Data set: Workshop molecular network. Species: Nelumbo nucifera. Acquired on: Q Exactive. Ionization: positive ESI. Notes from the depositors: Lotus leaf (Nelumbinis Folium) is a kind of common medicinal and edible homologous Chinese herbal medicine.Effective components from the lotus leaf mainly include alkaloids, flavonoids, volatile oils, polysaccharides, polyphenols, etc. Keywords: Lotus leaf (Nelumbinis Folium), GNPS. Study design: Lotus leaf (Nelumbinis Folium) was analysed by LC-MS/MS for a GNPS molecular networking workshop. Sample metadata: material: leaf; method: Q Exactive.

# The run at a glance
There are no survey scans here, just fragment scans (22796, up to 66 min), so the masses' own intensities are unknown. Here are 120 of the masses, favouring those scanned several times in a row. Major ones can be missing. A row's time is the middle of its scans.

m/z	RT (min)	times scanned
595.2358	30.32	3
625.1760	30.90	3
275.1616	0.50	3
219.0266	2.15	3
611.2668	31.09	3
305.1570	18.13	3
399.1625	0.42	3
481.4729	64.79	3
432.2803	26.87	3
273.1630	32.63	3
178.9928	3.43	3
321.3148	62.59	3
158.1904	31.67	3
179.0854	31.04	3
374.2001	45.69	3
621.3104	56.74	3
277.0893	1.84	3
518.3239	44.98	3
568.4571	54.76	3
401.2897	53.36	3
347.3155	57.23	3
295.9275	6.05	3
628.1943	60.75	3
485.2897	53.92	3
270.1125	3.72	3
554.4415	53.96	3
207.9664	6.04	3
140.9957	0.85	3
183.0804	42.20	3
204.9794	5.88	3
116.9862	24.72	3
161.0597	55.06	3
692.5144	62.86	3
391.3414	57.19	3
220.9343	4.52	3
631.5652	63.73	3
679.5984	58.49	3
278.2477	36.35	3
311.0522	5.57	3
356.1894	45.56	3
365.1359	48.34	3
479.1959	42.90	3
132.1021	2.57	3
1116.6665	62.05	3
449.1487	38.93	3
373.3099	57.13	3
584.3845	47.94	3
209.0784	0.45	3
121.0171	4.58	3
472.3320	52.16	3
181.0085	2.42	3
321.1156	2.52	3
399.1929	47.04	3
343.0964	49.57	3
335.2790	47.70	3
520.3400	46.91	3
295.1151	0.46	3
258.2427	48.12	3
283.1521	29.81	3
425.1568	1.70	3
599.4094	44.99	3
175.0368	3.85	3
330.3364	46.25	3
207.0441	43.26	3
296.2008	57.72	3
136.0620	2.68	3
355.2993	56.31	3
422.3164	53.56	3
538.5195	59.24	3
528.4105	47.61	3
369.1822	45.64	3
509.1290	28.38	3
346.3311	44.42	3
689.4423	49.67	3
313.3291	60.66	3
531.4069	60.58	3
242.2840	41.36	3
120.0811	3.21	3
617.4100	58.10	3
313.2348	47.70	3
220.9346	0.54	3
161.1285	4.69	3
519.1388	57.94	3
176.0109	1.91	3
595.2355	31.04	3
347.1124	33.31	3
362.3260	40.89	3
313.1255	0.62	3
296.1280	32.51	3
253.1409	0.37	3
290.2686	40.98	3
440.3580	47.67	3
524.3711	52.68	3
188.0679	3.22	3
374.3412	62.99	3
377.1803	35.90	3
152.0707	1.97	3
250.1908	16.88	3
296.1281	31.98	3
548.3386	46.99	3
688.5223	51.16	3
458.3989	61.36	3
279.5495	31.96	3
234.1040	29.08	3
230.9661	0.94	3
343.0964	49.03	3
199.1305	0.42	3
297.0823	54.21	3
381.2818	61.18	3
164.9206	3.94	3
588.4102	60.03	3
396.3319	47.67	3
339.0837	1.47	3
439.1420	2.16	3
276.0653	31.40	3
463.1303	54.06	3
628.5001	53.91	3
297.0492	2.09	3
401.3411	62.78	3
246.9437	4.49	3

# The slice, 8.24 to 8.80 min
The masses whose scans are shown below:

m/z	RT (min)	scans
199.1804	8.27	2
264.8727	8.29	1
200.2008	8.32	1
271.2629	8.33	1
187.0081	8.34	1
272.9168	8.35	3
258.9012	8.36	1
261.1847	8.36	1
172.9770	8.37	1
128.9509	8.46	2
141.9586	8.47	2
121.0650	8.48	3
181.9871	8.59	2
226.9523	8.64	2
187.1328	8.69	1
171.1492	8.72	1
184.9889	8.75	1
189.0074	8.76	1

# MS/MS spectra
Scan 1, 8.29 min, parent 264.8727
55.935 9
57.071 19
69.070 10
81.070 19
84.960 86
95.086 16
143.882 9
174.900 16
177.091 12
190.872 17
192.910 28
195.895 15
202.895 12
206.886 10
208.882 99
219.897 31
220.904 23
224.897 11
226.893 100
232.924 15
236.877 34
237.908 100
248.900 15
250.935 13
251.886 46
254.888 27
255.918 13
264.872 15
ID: Likely inorganic or metal-containing ion. (p = 0.80)

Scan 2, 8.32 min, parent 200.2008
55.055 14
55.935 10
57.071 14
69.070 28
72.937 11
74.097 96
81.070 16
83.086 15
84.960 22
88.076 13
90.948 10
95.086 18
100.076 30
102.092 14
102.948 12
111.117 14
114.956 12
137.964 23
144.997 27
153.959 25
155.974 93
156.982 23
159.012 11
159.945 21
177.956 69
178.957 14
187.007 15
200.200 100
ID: The ion is C12H26NO+.

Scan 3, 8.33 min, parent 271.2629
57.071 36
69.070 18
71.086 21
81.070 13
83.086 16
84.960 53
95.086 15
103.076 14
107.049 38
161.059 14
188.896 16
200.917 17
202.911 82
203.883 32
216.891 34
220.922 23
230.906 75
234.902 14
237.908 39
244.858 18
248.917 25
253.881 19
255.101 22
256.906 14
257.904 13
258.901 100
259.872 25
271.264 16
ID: Fragments: 83.086 C6H11+, 71.086 C5H11+, 69.070 C5H9+, 57.071 C4H9+. C17H35O2+; most likely C17H34O2 as [M+H]+. No structure assigned. Much of the strong signal is not assigned to this ion.

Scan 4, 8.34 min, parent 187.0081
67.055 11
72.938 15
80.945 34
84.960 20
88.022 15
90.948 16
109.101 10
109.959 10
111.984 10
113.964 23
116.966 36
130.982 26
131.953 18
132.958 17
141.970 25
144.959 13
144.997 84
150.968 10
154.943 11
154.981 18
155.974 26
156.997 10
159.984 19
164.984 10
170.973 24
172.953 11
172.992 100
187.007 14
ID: Likely inorganic or metal-containing ion. (p = 0.80)

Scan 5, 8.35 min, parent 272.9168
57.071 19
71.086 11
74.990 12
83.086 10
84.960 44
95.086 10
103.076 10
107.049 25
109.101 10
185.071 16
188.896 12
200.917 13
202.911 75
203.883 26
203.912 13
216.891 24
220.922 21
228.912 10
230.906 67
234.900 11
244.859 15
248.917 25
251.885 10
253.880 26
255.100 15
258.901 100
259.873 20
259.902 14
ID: Likely inorganic or metal-containing ion. (p = 0.80)

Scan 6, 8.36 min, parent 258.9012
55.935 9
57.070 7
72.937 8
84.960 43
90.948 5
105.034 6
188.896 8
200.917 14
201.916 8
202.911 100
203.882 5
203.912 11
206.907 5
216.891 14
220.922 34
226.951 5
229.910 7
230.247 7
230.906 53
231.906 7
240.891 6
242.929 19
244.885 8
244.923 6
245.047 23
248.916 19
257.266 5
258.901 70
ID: Likely inorganic or metal-containing ion. (p = 0.80)

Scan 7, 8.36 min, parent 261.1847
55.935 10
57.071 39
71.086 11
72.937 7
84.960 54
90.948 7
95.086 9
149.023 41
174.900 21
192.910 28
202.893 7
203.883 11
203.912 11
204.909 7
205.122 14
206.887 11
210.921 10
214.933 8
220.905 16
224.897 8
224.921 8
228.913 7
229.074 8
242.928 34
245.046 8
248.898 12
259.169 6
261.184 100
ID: Losses from the precursor: C4H8 to 205.122. Fragments with one fitting formula: 95.086 C7H11+, 71.086 C5H11+.

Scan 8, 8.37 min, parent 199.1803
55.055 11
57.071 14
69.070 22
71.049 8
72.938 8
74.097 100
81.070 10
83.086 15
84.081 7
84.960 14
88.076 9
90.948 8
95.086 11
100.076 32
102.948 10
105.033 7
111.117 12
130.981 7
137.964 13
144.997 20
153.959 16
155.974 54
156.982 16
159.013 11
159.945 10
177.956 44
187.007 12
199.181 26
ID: Best ion formula, uncertain: C11H23N2O+. This spectrum alone may not be enough to confirm it. (p = 0.81).
Chance of each structure for C11H22N2O [M+H]+: 23% 3-cyclohexyl-1,1-diethylurea, CCN(CC)C(=O)NC1CCCCC1 | 77% something else

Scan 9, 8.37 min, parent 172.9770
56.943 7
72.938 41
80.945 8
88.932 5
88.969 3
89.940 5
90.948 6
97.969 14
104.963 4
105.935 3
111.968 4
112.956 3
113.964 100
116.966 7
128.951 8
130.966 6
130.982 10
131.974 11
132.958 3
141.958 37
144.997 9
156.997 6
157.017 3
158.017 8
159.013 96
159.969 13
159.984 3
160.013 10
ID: Likely inorganic or metal-containing ion. (p = 0.80)

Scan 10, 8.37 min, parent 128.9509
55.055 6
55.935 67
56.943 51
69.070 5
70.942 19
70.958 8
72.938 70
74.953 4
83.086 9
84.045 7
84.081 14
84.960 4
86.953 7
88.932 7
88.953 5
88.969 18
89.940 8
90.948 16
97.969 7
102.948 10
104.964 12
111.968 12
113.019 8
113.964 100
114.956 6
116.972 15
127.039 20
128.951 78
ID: Likely inorganic or metal-containing ion. (p = 0.80)

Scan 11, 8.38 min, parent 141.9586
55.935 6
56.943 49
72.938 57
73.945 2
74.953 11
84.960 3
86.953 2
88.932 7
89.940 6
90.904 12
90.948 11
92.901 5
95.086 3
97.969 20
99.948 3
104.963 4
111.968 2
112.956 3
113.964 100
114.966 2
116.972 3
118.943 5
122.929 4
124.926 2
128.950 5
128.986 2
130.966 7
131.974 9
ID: Likely inorganic or metal-containing ion. (p = 0.80)

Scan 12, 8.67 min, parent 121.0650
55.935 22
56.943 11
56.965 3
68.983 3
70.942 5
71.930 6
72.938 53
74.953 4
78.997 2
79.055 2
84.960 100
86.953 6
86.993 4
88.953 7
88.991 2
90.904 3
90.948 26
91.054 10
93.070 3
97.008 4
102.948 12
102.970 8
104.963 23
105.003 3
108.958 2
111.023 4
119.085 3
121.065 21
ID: Best ion formula, uncertain: C8H9O+. This spectrum alone may not be enough to confirm it. Much of the strong signal is not assigned to this ion.

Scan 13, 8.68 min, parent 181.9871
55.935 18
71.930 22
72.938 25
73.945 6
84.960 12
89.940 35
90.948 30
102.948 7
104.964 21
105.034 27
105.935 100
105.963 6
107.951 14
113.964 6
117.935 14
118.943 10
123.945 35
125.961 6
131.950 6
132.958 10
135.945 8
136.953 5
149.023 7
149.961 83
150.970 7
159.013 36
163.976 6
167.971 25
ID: Likely inorganic or metal-containing ion. (p = 0.80)

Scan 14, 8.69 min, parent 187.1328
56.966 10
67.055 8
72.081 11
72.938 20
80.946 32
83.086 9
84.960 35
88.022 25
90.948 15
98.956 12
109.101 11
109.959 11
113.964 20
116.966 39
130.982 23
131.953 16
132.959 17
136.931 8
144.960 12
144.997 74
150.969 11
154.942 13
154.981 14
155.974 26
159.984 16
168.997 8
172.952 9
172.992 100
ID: Best ion formula, uncertain: C10H19O3+. This spectrum alone may not be enough to confirm it. Much of the strong signal is not assigned to this ion.

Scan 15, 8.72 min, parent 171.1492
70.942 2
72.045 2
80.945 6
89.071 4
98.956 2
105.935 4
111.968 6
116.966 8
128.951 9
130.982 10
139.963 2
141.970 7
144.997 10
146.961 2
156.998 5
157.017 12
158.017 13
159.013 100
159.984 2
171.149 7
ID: Best ion formula, uncertain: C9H19N2O+. This spectrum alone may not be enough to confirm it. Much of the strong signal is not assigned to this ion.

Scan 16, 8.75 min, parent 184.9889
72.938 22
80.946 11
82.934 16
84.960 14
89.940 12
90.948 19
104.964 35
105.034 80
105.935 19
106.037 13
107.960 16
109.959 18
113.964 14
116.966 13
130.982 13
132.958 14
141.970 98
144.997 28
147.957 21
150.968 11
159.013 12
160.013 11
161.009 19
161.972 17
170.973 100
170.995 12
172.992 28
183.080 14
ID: Likely inorganic or metal-containing ion. (p = 0.80)

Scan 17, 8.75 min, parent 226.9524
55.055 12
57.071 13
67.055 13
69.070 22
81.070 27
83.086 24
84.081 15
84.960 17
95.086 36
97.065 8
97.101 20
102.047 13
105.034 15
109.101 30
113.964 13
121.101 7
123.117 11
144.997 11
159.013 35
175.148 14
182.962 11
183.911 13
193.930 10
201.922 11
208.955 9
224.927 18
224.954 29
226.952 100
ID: Unknown.

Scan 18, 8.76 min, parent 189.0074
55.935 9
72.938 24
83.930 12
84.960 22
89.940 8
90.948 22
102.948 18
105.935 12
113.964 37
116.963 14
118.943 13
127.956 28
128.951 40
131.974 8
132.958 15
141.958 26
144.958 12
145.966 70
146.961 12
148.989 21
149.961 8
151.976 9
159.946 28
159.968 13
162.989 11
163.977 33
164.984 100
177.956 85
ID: Likely inorganic or metal-containing ion. (p = 0.80)

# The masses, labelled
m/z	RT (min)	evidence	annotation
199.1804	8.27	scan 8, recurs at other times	tentatively C11H23N2O+ (perhaps background, or a peak's tail)
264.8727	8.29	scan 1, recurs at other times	probably an inorganic or metal-containing ion (perhaps background, or a peak's tail)
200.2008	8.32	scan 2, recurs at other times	probably C12H26NO+ (perhaps background, or a peak's tail)
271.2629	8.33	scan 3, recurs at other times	probably C17H34O2 [M+H]+ (the spectrum may be mixed) (perhaps background, or a peak's tail)
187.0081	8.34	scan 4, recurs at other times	probably an inorganic or metal-containing ion (perhaps background, or a peak's tail)
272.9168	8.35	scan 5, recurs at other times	probably an inorganic or metal-containing ion (perhaps background, or a peak's tail)
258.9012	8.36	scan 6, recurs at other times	probably an inorganic or metal-containing ion (perhaps background, or a peak's tail)
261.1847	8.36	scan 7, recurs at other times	unknown (perhaps background, or a peak's tail)
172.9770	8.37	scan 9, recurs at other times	probably an inorganic or metal-containing ion (perhaps background, or a peak's tail)
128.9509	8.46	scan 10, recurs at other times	probably an inorganic or metal-containing ion (perhaps background, or a peak's tail)
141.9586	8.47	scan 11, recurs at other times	probably an inorganic or metal-containing ion (perhaps background, or a peak's tail)
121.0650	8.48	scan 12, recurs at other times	tentatively C8H9O+ (the spectrum may be mixed) (perhaps background, or a peak's tail)
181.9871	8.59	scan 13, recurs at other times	probably an inorganic or metal-containing ion (perhaps background, or a peak's tail)
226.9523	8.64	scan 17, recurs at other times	unknown (perhaps background, or a peak's tail)
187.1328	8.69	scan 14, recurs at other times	tentatively C10H19O3+ (the spectrum may be mixed) (perhaps background, or a peak's tail)
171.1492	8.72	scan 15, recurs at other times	tentatively C9H19N2O+ (the spectrum may be mixed) (perhaps background, or a peak's tail)
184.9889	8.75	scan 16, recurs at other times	probably an inorganic or metal-containing ion (perhaps background, or a peak's tail)
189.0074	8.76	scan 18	probably an inorganic or metal-containing ion